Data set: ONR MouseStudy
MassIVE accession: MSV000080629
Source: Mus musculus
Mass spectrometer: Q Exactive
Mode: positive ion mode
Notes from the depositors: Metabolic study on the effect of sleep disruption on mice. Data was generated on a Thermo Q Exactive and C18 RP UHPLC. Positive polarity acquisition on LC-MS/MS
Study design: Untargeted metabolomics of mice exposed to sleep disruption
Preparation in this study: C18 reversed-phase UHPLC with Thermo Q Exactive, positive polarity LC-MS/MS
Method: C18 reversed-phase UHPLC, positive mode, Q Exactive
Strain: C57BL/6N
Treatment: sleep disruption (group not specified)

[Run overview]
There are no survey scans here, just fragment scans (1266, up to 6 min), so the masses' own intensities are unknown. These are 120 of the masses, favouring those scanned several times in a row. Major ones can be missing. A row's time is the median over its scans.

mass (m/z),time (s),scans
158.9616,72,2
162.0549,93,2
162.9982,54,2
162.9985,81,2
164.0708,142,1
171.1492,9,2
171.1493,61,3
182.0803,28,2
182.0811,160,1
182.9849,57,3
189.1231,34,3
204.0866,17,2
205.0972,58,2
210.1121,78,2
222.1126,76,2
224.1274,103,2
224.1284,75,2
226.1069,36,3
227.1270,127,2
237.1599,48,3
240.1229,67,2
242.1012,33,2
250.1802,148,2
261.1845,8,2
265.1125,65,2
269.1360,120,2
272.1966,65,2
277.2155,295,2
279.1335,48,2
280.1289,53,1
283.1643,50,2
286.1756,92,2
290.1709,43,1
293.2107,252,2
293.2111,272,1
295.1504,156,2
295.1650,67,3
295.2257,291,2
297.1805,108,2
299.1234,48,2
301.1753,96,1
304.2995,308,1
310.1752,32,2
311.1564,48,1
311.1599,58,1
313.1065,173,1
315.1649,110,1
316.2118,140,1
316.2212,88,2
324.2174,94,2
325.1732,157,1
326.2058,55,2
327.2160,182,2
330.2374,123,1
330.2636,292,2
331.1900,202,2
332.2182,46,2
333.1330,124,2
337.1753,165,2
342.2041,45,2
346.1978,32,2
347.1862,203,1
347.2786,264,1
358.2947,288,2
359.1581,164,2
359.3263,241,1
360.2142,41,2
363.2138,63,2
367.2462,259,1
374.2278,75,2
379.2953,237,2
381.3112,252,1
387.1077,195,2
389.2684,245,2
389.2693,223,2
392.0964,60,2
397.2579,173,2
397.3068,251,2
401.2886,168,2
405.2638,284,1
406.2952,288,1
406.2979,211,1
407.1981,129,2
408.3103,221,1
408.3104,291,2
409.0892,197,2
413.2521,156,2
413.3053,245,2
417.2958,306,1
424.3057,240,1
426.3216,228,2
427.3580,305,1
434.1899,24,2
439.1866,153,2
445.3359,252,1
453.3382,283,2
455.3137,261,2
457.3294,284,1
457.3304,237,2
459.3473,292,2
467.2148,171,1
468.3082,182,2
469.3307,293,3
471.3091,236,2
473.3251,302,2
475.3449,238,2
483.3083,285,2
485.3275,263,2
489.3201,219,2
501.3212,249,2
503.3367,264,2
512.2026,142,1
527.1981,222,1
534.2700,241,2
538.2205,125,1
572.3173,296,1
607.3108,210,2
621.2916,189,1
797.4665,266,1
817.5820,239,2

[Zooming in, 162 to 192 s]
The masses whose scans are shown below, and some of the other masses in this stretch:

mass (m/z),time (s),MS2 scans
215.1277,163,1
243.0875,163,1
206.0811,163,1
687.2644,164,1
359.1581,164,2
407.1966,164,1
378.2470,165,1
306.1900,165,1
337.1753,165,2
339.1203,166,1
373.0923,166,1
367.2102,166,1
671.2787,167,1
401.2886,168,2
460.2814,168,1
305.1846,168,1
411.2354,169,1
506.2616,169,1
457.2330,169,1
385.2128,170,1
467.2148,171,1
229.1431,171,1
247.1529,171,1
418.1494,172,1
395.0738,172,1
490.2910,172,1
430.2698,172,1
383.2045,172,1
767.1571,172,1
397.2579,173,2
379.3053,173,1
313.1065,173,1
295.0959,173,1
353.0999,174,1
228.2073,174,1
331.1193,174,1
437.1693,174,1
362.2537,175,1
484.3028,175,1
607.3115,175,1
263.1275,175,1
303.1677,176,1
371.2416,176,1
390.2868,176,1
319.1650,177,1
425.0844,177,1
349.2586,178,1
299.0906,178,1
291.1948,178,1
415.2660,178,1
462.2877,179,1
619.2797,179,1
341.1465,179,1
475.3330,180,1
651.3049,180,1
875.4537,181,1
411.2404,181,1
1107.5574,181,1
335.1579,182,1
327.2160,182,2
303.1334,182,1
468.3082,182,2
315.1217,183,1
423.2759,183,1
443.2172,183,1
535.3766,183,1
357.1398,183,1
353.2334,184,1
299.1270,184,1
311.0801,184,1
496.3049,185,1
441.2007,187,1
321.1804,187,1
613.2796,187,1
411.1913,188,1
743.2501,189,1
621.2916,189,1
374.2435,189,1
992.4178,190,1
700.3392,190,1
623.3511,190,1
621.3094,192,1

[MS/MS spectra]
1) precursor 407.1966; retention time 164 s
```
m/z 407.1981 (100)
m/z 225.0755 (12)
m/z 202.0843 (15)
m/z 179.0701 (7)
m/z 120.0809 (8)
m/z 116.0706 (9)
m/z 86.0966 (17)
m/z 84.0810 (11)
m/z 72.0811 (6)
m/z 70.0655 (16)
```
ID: Formula C21H27FN2O5 ([M+H]+), rings plus double bonds: 9. No structure assigned.
Peak formulas, by exact mass:
  70.0655 = C4H8N+
  72.0811 = C4H10N+
  84.0810 = C5H10N+
  86.0966 = C5H12N+
  116.0706 = C5H10NO2+
  120.0809 = C8H10N+
  179.0701 = C10H11O3+
  225.0755 = C11H13O5+ (C10H15FN2 lost)
  407.1981 = precursor

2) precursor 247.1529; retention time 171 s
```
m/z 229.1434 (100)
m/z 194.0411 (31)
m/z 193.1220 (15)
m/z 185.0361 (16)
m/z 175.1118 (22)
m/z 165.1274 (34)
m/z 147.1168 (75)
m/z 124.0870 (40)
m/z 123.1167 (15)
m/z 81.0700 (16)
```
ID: Likely formula C12H22O5 ([M+H]+, ion C12H23O5+).
Peak formulas, by exact mass:
  81.0700 = C6H9+ (C6H14O5 lost)
  123.1167 = C9H15+ (C3H8O5 lost)
  147.1168 = C11H15+
  165.1274 = C11H17O+
  175.1118 = C12H15O+
  193.1220 = C12H17O2+ (3 H2O lost)
  229.1434 = C12H21O4+ (H2O lost)

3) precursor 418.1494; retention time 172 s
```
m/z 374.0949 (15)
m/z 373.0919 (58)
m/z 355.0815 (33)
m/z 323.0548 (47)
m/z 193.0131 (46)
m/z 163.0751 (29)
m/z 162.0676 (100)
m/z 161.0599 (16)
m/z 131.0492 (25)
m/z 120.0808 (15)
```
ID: Likely formula C21H20O8 ([M+NH4]+, ion C21H24NO8+).
Peak formulas, by exact mass:
  131.0492 = C9H7O+
  161.0599 = C10H9O2+
  162.0676 = C10H10O2+•
  163.0751 = C10H11O2+
  193.0131 = C9H5O5+
  323.0548 = C18H11O6+
  355.0815 = C19H15O7+
  373.0919 = C19H17O8+ (C2H7N lost)

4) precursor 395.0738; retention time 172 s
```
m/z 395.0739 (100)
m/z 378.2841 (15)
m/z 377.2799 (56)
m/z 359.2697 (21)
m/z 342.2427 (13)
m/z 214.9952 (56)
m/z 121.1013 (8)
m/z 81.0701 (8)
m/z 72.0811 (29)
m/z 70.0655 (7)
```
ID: Fragments with one fitting formula: 81.0701 C6H9+, 72.0811 C4H10N+, 70.0655 C4H8N+. No confident formula. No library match.

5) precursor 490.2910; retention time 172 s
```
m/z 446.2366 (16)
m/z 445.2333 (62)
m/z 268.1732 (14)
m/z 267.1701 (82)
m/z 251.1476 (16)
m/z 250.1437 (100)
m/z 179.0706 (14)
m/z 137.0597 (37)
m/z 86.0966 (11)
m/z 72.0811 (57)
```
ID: Ion formula probably C26H40N3O6+.
Peak formulas, by exact mass:
  72.0811 = C4H10N+
  86.0966 = C5H12N+
  137.0597 = C8H9O2+
  179.0706 = C10H11O3+
  250.1437 = C14H20NO3+
  267.1701 = C14H23N2O3+
  445.2333 = C24H33N2O6+ (C2H7N lost)

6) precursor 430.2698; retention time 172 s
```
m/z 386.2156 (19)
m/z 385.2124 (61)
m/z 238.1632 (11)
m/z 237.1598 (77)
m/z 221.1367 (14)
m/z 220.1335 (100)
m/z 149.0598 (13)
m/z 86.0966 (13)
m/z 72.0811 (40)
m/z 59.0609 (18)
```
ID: Losses from the precursor: C2H7N to 385.2124. Fragments with one fitting formula: 86.0966 C5H12N+, 72.0811 C4H10N+, 59.0609 C2H7N2+. Formula candidates: C24H36N3O4+ 0.22. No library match.

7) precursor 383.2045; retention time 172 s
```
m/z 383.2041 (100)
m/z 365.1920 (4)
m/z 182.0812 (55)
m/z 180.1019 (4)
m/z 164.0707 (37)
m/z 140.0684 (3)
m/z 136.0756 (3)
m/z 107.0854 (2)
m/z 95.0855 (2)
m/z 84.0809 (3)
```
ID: Ion formula probably C18H32NaO7+.

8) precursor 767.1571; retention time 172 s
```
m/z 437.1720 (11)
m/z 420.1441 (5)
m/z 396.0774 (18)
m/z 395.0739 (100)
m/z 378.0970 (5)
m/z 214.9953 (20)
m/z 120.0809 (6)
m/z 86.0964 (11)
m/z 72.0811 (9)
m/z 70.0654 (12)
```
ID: Fragments with one fitting formula: 120.0809 C8H10N+, 86.0964 C5H12N+, 72.0811 C4H10N+, 70.0654 C4H8N+. No confident formula. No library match.

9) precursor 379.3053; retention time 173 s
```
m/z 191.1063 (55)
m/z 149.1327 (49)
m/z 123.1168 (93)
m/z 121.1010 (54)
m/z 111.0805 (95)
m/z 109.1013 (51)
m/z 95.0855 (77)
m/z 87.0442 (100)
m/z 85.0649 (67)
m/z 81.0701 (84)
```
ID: Fragments with one fitting formula: 149.1327 C11H17+, 123.1168 C9H15+, 109.1013 C8H13+, 95.0855 C7H11+, 87.0442 C4H7O2+, 85.0649 C5H9O+, 81.0701 C6H9+. No confident formula. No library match.

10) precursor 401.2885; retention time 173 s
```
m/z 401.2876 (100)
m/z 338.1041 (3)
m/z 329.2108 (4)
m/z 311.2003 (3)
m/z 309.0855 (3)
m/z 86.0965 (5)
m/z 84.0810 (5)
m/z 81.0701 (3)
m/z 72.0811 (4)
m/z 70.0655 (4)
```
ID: Fragments with one fitting formula: 86.0965 C5H12N+, 84.0810 C5H10N+, 81.0701 C6H9+, 72.0811 C4H10N+, 70.0655 C4H8N+. No confident formula. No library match.

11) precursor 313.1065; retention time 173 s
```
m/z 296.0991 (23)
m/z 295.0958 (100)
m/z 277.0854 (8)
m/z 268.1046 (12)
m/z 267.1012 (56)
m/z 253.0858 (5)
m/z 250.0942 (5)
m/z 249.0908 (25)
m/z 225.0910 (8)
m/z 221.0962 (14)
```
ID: Likely formula C18H16O5 ([M+H]+, ion C18H17O5+).
Peak formulas, by exact mass:
  221.0962 = C16H13O+ (C2H4O4 lost)
  225.0910 = C15H13O2+ (C3H4O3 lost)
  249.0908 = C17H13O2+ (CH2O2 + H2O lost)
  253.0858 = C16H13O3+ (C2H4O2 lost)
  267.1012 = C17H15O3+ (CH2O2 lost)
  277.0854 = C18H13O3+ (2 H2O lost)
  295.0958 = C18H15O4+ (H2O lost)

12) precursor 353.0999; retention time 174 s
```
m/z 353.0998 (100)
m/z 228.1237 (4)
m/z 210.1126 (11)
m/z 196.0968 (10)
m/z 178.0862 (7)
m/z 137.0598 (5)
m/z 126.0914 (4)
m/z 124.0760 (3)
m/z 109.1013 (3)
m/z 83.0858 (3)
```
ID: Fragments with one fitting formula: 126.0914 C7H12NO+, 124.0760 C7H10NO+, 109.1013 C8H13+, 83.0858 C6H11+. Formula candidates: C12H21N2O8S+ 0.14. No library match.

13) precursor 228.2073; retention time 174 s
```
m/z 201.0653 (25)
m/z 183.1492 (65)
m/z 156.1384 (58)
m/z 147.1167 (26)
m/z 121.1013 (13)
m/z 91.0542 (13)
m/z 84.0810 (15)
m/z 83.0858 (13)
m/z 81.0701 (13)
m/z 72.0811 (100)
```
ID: Composition C12H26N3O+; not identified further. A better scan would help confirm this.
Peak formulas, by exact mass:
  72.0811 = C4H10N+ (C8H16N2O lost)
  81.0701 = C6H9+ (C6H17N3O lost)
  83.0858 = C6H11+ (C6H15N3O lost)
  84.0810 = C5H10N+ (C7H16N2O lost)
  91.0542 = C7H7+
  156.1384 = C9H18NO+ (C3H8N2 lost)
  183.1492 = C10H19N2O+ (C2H7N lost)

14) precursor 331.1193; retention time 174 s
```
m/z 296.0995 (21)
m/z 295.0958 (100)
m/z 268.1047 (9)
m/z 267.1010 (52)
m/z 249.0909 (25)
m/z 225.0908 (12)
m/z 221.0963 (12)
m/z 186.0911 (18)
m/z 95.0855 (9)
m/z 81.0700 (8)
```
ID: Likely formula C18H18O6 ([M+H]+, ion C18H19O6+).
Chance of each structure for C18H18O6 [M+H]+:
  O=C(O)CCc1ccc(O)c(-c2cc(CCC(=O)O)ccc2O)c1 0.25
  O=C(O)CCc1ccc(Oc2cc(CCC(=O)O)ccc2O)cc1 0.08
  not listed 0.67
Peak formulas, by exact mass:
  81.0700 = C6H9+
  95.0855 = C7H11+
  221.0963 = C16H13O+ (C2H6O5 lost)
  225.0908 = C15H13O2+ (C3H6O4 lost)
  249.0909 = C17H13O2+
  267.1010 = C17H15O3+ (CH2O2 + H2O lost)
  295.0958 = C18H15O4+ (2 H2O lost)

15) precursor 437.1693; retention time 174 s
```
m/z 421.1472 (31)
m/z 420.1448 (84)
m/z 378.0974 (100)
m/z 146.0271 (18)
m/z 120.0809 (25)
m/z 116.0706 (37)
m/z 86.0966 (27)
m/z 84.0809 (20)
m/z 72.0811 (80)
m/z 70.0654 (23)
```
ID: Ion formula probably C24H25N2O6+. A better scan would help confirm this.
Peak formulas, by exact mass:
  70.0654 = C4H8N+
  72.0811 = C4H10N+
  84.0809 = C5H10N+
  86.0966 = C5H12N+
  116.0706 = C5H10NO2+
  120.0809 = C8H10N+
  378.0974 = C21H16NO6+ (C3H9N lost)
  420.1448 = C24H22NO6+ (NH3 lost)

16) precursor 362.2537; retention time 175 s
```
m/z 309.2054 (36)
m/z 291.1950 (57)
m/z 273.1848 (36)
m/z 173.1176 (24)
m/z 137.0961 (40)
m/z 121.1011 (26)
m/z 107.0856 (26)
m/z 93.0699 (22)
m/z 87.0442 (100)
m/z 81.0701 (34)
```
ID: Likely formula C18H32O6 ([M+NH4]+, ion C18H36NO6+).
Chance of each structure for C18H32O6 [M+NH4]+:
  delta14-10-PhytoF, CCC(O)C=CC1OC(C(O)CCCCCCCC(=O)O)CC1O 0.13
  delta14-9-PhytoF, CCC(O)C=CC(O)C1CC(O)C(CCCCCCCC(=O)O)O1 0.09
  delta10-13-PhytoF, CCC1OC(C(O)C=CC(O)CCCCCCCC(=O)O)CC1O 0.04
  FA 18:2+4O, CCC(O)C1CC(O)C(C=CC(O)CCCCCCCC(=O)O)O1 0.04
  not listed 0.70
Peak formulas, by exact mass:
  81.0701 = C6H9+
  87.0442 = C4H7O2+
  93.0699 = C7H9+
  107.0856 = C8H11+
  137.0961 = C9H13O+
  173.1176 = C9H17O3+ (C9H19NO3 lost)
  273.1848 = C18H25O2+
  291.1950 = C18H27O3+
  309.2054 = C18H29O4+ (2 H2O + NH3 lost)

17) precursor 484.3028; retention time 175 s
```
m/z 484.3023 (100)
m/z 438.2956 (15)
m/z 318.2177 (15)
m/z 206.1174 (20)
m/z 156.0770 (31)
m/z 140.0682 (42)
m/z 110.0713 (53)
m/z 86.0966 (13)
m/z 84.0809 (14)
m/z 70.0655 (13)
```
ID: Likely formula C24H41N3O7 ([M+H]+, ion C24H42N3O7+). A better scan would help confirm this.
Peak formulas, by exact mass:
  70.0655 = C4H8N+
  84.0809 = C5H10N+
  86.0966 = C5H12N+
  110.0713 = C5H8N3+
  156.0770 = C6H10N3O2+
  206.1174 = C12H16NO2+
  318.2177 = C18H28N3O2+ (C6H14O5 lost)
  438.2956 = C23H40N3O5+ (CH2O2 lost)
  484.3023 = precursor

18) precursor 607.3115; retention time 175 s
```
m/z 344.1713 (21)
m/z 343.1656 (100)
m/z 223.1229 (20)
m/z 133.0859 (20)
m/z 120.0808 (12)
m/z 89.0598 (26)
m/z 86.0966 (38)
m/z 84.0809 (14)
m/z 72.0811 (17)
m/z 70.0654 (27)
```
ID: Likely formula C33H42N4O7 ([M+H]+, ion C33H43N4O7+). A better scan would help confirm this.
Peak formulas, by exact mass:
  70.0654 = C4H8N+
  72.0811 = C4H10N+
  84.0809 = C5H10N+
  86.0966 = C5H12N+
  120.0808 = C8H10N+
  223.1229 = C15H15N2+
  343.1656 = C19H23N2O4+

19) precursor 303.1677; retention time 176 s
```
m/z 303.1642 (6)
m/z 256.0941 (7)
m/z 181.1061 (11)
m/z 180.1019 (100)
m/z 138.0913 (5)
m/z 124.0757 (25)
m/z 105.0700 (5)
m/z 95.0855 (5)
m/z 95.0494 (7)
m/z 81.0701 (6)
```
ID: Ion formula probably C17H23N2O3+.
Peak formulas, by exact mass:
  81.0701 = C6H9+
  95.0494 = C6H7O+
  95.0855 = C7H11+
  105.0700 = C8H9+ (C9H14N2O3 lost)
  124.0757 = C7H10NO+ (C10H13NO2 lost)
  138.0913 = C8H12NO+ (C9H11NO2 lost)
  180.1019 = C10H14NO2+ (C7H9NO lost)

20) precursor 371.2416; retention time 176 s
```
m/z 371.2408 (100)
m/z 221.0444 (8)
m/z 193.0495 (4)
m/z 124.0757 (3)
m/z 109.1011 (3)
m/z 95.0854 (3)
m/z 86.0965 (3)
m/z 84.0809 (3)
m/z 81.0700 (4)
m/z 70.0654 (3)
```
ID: Fragments with one fitting formula: 109.1011 C8H13+, 95.0854 C7H11+, 86.0965 C5H12N+, 84.0809 C5H10N+, 81.0700 C6H9+, 70.0654 C4H8N+. No confident formula. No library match.

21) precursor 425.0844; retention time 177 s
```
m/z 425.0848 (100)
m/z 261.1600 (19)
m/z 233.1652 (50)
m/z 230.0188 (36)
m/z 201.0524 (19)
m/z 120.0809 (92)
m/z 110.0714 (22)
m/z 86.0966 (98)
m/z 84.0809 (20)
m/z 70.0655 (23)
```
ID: Fragments with one fitting formula: 120.0809 C8H10N+, 86.0966 C5H12N+, 84.0809 C5H10N+, 70.0655 C4H8N+. Formula candidates: C18H21N2O6S2+ 0.12. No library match.

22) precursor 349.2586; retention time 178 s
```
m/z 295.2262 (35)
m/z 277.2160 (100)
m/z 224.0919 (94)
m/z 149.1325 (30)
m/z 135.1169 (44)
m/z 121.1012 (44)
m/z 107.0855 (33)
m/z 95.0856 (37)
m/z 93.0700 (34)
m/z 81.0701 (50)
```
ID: Likely formula C18H36O6 ([M+H]+, ion C18H37O6+).
Chance of each structure for C18H36O6 [M+H]+:
  9,10,12,13-Tetrahydroxyoctadecanoic acid, CCCCCC(O)C(O)CC(O)C(O)CCCCCCCC(=O)O 0.19
  O=C(O)CCCCCCCC(O)CCC(O)C(O)CCCCCO (in silico) 0.05
  not listed 0.76
Peak formulas, by exact mass:
  81.0701 = C6H9+
  93.0700 = C7H9+
  95.0856 = C7H11+
  107.0855 = C8H11+
  135.1169 = C10H15+
  149.1325 = C11H17+
  277.2160 = C18H29O2+
  295.2262 = C18H31O3+ (3 H2O lost)

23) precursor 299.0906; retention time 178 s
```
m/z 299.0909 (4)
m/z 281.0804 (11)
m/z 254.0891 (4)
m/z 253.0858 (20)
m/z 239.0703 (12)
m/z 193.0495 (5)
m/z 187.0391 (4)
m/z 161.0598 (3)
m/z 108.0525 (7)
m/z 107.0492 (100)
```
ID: Composition C17H15O5+; not identified further.
Peak formulas, by exact mass:
  107.0492 = C7H7O+ (C10H8O4 lost)
  193.0495 = C10H9O4+ (C7H6O lost)
  239.0703 = C15H11O3+ (C2H4O2 lost)
  253.0858 = C16H13O3+ (CH2O2 lost)
  281.0804 = C17H13O4+ (H2O lost)
  299.0909 = precursor

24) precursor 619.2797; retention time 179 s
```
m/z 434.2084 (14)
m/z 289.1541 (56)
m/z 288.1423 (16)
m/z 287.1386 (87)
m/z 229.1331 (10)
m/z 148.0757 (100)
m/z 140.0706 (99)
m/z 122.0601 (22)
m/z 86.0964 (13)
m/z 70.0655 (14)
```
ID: Likely formula C33H38N4O8 ([M+H]+, ion C33H39N4O8+).
Chance of each structure for C33H38N4O8 [M+H]+:
  C=CC1=C(C)C(Cc2[nH]c(C3c4[nH]c(CC5NC(=O)C(C)=C5CCO)c(C)c4C(=O)C3C(=O)O)c(CCC(=O)O)c2C)NC1=O (in silico) 0.19
  not listed 0.81
Peak formulas, by exact mass:
  70.0655 = C4H8N+
  86.0964 = C5H12N+
  122.0601 = C7H8NO+
  140.0706 = C7H10NO2+
  148.0757 = C9H10NO+
  229.1331 = C14H17N2O+
  287.1386 = C16H19N2O3+
  289.1541 = C16H21N2O3+
  434.2084 = C25H28N3O4+ (C8H11NO4 lost)

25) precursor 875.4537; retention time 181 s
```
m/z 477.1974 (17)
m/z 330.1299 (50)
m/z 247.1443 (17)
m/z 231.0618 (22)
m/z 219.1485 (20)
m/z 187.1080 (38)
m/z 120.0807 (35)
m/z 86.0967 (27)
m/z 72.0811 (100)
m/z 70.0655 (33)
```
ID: Likely formula C41H62N8O13 ([M+H]+, ion C41H63N8O13+).
Peak formulas, by exact mass:
  70.0655 = C4H8N+
  72.0811 = C4H10N+
  86.0967 = C5H12N+
  120.0807 = C8H10N+
  187.1080 = C8H15N2O3+
  219.1485 = C13H19N2O+
  247.1443 = C14H19N2O2+

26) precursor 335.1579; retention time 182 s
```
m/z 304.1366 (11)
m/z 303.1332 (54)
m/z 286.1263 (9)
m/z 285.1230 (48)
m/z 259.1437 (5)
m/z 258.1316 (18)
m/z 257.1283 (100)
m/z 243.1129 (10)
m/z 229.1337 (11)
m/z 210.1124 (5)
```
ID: Likely formula C17H22N2O5 ([M+H]+, ion C17H23N2O5+).
Peak formulas, by exact mass:
  210.1124 = C11H16NO3+ (C6H7NO2 lost)
  229.1337 = C14H17N2O+ (C3H6O4 lost)
  243.1129 = C14H15N2O2+ (C3H8O3 lost)
  257.1283 = C15H17N2O2+ (C2H6O3 lost)
  259.1437 = C15H19N2O2+ (C2H4O3 lost)
  285.1230 = C16H17N2O3+
  303.1332 = C16H19N2O4+ (CH4O lost)

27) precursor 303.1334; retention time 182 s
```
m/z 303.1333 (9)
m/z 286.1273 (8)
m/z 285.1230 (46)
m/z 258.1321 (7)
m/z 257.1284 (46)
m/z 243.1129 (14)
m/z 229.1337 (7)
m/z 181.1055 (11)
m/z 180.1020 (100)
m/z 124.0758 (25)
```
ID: Composition C16H19N2O4+; not identified further.
Peak formulas, by exact mass:
  124.0758 = C7H10NO+ (C9H9NO3 lost)
  180.1020 = C10H14NO2+ (C6H5NO2 lost)
  229.1337 = C14H17N2O+ (C2H2O3 lost)
  243.1129 = C14H15N2O2+ (C2H4O2 lost)
  257.1284 = C15H17N2O2+ (CH2O2 lost)
  285.1230 = C16H17N2O3+ (H2O lost)
  303.1333 = precursor

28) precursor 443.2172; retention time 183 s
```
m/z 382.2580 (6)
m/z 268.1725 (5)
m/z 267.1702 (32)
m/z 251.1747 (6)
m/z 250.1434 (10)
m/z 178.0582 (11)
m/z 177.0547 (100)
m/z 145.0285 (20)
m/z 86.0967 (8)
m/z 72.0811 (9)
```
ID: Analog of Diferuloyl putrescine (COc1cc(C=CC(=O)NCCCCNC(=O)C=Cc2ccc(O)c(OC)c2)ccc1O); mass difference +2.0157, +H2. Ion C24H31N2O6+, neutral C24H30N2O6. The formula is firmer than the structure.
Peak formulas, by exact mass:
  145.0285 = C9H5O2+
  177.0547 = C10H9O3+
  250.1434 = C14H20NO3+ (C10H11NO3 lost)
  267.1702 = C14H23N2O3+ (C10H8O3 lost)

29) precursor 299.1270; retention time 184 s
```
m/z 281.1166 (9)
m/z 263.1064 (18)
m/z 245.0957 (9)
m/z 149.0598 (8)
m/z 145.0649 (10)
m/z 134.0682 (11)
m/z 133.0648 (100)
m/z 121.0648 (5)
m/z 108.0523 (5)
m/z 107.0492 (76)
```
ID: [M+H]+, C18H18O4, O=C1OCC(Cc2cccc(O)c2)C1Cc1cccc(O)c1, Enterolactone [level 2].
Peak formulas, by exact mass:
  107.0492 = C7H7O+ from *Cc1cccc(O)c1
  121.0648 = C8H9O+ (C10H10O3 lost)
  133.0648 = C9H9O+ (C9H10O3 lost)
  145.0649 = C10H9O+ (C8H10O3 lost)
  149.0598 = C9H9O2+ (C9H10O2 lost)
  245.0957 = C18H13O+ (3 H2O lost)
  263.1064 = C18H15O2+ (2 H2O lost)
  281.1166 = C18H17O3+ (H2O lost)

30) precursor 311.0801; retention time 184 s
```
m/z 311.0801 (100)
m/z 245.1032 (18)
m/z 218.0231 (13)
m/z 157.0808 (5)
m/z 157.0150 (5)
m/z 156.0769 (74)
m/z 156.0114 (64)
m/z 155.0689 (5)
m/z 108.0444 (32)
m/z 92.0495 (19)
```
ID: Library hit: Sulfadimethoxine; C12H14N4O4S; [M+H]+; COc1cc(NS(=O)(=O)c2ccc(N)cc2)nc(OC)n1. The isomer Sulfadoxine (COc1ncnc(NS(=O)(=O)c2ccc(N)cc2)c1OC) fits about as well.
Peak formulas, by exact mass:
  92.0495 = C6H6N+
  108.0444 = C6H6NO+
  156.0114 = C6H6NO2S+ (C6H9N3O2 lost)
  156.0769 = C6H10N3O2+ (C6H5NO2S lost)
  218.0231 = C6H8N3O4S+ (C6H7N lost)
  245.1032 = C12H13N4O2+ (H2O2S lost)
  311.0801 = precursor

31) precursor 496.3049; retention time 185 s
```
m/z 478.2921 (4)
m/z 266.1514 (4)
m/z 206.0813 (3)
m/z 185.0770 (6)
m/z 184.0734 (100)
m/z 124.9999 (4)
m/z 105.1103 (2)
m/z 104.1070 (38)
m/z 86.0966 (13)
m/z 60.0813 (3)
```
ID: Lipid PC 15:0 (C23H46NO8P, [M+H]+); chains and positions are not fixed.
Peak formulas, by exact mass:
  86.0966 = C5H12N+
  104.1070 = C5H14NO+
  124.9999 = C2H6O4P+
  184.0734 = C5H15NO4P+

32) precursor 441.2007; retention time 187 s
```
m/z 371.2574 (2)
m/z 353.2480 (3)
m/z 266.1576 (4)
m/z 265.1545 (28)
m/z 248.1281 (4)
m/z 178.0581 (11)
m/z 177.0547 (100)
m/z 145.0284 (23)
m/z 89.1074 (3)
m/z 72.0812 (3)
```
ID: Level 3: C24H28N2O6 | [M+H]+ | Diferuloyl putrescine or isomer | COc1cc(C=CC(=O)NCCCCNC(=O)C=Cc2ccc(O)c(OC)c2)ccc1O.
Peak formulas, by exact mass:
  145.0284 = C9H5O2+
  177.0547 = C10H9O3+
  248.1281 = C14H18NO3+ (C10H11NO3 lost)
  265.1545 = C14H21N2O3+ (C10H8O3 lost)

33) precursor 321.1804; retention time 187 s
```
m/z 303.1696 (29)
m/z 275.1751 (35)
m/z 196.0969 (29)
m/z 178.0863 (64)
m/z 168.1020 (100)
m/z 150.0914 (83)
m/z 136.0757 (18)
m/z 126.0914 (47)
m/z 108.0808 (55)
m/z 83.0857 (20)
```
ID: Likely formula C17H24N2O4 ([M+H]+, ion C17H25N2O4+).
Peak formulas, by exact mass:
  83.0857 = C6H11+
  108.0808 = C7H10N+
  126.0914 = C7H12NO+ (C10H13NO3 lost)
  136.0757 = C8H10NO+ (C9H15NO3 lost)
  150.0914 = C9H12NO+ (C8H13NO3 lost)
  168.1020 = C9H14NO2+ (C8H11NO2 lost)
  178.0863 = C10H12NO2+ (C7H13NO2 lost)
  196.0969 = C10H14NO3+ (C7H11NO lost)
  275.1751 = C16H23N2O2+ (CH2O2 lost)
  303.1696 = C17H23N2O3+ (H2O lost)

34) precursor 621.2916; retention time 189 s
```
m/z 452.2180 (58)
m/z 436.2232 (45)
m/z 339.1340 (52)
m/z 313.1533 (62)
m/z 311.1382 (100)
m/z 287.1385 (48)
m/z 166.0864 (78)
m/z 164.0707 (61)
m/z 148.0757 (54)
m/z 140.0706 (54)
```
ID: Likely formula C33H40N4O8 ([M+H]+, ion C33H41N4O8+). Class: Tetrapyrroles and derivatives.
Peak formulas, by exact mass:
  140.0706 = C7H10NO2+
  148.0757 = C9H10NO+
  164.0707 = C9H10NO2+
  166.0864 = C9H12NO2+
  287.1385 = C16H19N2O3+
  311.1382 = C18H19N2O3+
  313.1533 = C18H21N2O3+
  339.1340 = C19H19N2O4+
  436.2232 = C25H30N3O4+ (C8H11NO4 lost)
  452.2180 = C25H30N3O5+ (C8H11NO3 lost)

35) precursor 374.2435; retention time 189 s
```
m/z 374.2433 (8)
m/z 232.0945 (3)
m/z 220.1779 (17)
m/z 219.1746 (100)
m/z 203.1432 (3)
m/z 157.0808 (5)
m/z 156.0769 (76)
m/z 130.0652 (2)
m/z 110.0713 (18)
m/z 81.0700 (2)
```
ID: Likely formula C21H31N3O3 ([M+H]+, ion C21H32N3O3+). Class: Carboxylic acids and derivatives.
Chance of each structure for C21H31N3O3 [M+H]+:
  CC(C)(C)c1cc(CNC(Cc2cnc[nH]2)C(=O)O)cc(C(C)(C)C)c1O (in silico) 0.20
  not listed 0.80
Peak formulas, by exact mass:
  110.0713 = C5H8N3+
  156.0769 = C6H10N3O2+
  219.1746 = C15H23O+ (C6H9N3O2 lost)
  374.2433 = precursor

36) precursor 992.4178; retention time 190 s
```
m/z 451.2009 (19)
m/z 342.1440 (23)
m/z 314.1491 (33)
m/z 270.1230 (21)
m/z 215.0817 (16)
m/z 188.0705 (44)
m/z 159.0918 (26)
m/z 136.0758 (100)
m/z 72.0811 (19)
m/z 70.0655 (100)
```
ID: [M+H]+ of C50H57N9O13: Legumenin, CC(C)C1NC(=O)C2NC(=O)C(Cc3ccc(O)cc3)NC(=O)C3CCCN3C(=O)C3CC(Oc4ccc(cc4)CC(NC1=O)C(=O)NC(C(C)O)C(=O)NC(C(=O)O)Cc1cn2c2ccccc12)C(=O)N3, or an isomer much like it.
Chance of each structure for C50H57N9O13 [M+H]+:
  Legumenin, CC(C)C1NC(=O)C2NC(=O)C(Cc3ccc(O)cc3)NC(=O)C3CCCN3C(=O)C3CC(Oc4ccc(cc4)CC(NC1=O)C(=O)NC(C(C)O)C(=O)NC(C(=O)O)Cc1cn2c2ccccc12)C(=O)N3 0.40
  not listed 0.60
Peak formulas, by exact mass:
  70.0655 = C4H8N+
  72.0811 = C4H10N+
  136.0758 = C8H10NO+
  159.0918 = C10H11N2+
  188.0705 = C11H10NO2+
  215.0817 = C12H11N2O2+
  270.1230 = C15H16N3O2+
  314.1491 = C17H20N3O3+

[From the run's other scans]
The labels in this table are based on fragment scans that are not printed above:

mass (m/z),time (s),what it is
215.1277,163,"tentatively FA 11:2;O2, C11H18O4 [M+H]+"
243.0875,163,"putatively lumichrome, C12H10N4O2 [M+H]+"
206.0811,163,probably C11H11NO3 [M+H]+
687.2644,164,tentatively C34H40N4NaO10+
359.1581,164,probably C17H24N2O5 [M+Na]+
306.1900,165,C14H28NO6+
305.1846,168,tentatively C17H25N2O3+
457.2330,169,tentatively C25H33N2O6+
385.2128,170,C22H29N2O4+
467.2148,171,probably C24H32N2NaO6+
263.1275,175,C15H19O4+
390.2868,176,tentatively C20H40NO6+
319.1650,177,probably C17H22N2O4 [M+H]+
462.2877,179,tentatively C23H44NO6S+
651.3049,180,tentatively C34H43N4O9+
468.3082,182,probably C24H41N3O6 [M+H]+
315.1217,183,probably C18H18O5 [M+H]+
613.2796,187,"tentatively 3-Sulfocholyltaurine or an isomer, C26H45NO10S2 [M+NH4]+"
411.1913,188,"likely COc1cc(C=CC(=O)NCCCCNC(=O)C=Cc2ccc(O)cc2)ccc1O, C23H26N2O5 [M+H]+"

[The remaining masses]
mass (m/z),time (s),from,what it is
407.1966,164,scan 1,probably C21H27FN2O5 [M+H]+
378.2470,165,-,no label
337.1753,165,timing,probably [M+H]+ of the molecule that gives 359.1581 (C17H24N2O5)
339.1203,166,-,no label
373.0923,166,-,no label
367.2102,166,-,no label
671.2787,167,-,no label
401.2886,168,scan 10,no label
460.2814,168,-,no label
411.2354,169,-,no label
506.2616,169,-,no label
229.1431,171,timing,probably [M+H-H2O]+ of the molecule that gives 247.1529 (C12H22O5)
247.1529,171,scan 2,probably C12H22O5 [M+H]+
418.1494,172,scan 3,probably C21H20O8 [M+NH4]+
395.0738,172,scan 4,no label
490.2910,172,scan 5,tentatively C26H40N3O6+
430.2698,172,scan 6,no label
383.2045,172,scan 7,tentatively C18H32NaO7+
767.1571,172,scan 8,no label
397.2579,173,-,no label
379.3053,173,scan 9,no label
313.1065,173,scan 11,probably C18H16O5 [M+H]+
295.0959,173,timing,probably [M+H-H2O]+ of the molecule that gives 313.1065 (C18H16O5)
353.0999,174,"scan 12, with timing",probably [M+Na]+ of the molecule that gives 331.1193 (C18H18O6)
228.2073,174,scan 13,probably C12H26N3O+
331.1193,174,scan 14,probably C18H18O6 [M+H]+
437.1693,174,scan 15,tentatively C24H25N2O6+
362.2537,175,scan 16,probably C18H32O6 [M+NH4]+
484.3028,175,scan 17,probably C24H41N3O7 [M+H]+
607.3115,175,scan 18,probably C33H42N4O7 [M+H]+
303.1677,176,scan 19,tentatively C17H23N2O3+
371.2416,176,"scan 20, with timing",probably [M+Na]+ of the molecule that gives 349.2586 (C18H36O6)
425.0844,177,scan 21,no label
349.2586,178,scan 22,probably C18H36O6 [M+H]+
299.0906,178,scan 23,C17H15O5+
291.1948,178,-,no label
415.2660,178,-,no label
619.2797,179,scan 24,probably C33H38N4O8 [M+H]+
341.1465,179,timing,probably [M+Na]+ of the molecule that gives 319.1650 (C17H22N2O4)
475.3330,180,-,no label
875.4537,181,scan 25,probably C41H62N8O13 [M+H]+
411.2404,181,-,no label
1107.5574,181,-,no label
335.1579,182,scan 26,probably C17H22N2O5 [M+H]+
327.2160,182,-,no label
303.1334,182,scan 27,C16H19N2O4+
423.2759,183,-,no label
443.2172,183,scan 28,C24H31N2O6+
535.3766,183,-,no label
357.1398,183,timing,probably [M+Na]+ of the molecule that gives 335.1579 (C17H22N2O5)
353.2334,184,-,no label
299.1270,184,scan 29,"putatively Enterolactone, C18H18O4 [M+H]+"
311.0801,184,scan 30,"putatively Sulfadimethoxine or an isomer, C12H14N4O4S [M+H]+, often an added standard"
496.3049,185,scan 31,"PC 15:0, C23H46NO8P [M+H]+"
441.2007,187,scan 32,"tentatively Diferuloyl putrescine or an isomer, C24H28N2O6 [M+H]+"
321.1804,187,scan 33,probably C17H24N2O4 [M+H]+
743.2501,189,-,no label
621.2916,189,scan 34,probably C33H40N4O8 [M+H]+
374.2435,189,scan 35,probably C21H31N3O3 [M+H]+
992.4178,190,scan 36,"Legumenin or an isomer, C50H57N9O13 [M+H]+"
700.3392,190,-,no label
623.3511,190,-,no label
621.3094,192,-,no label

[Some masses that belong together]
- At 164 s, 2 masses probably come from one molecule, C17H24N2O5: 359.1581 [M+Na]+ and 337.1753 [M+H]+.
- At 171 s, 2 masses probably come from one molecule, C12H22O5: 247.1529 [M+H]+ and 229.1431 [M+H-H2O]+.
- At 173 s, 2 masses probably come from one molecule, C18H16O5: 313.1065 [M+H]+ and 295.0959 [M+H-H2O]+.
- At 174 s, 2 masses probably come from one molecule, C18H18O6: 331.1193 [M+H]+ and 353.0999 [M+Na]+.
- At 177 s, 2 masses probably come from one molecule, C17H22N2O4: 319.1650 [M+H]+ and 341.1465 [M+Na]+.
- At 178 s, 2 masses probably come from one molecule, C18H36O6: 349.2586 [M+H]+ and 371.2416 [M+Na]+.
- At 182 s, 2 masses probably come from one molecule, C17H22N2O5: 335.1579 [M+H]+ and 357.1398 [M+Na]+.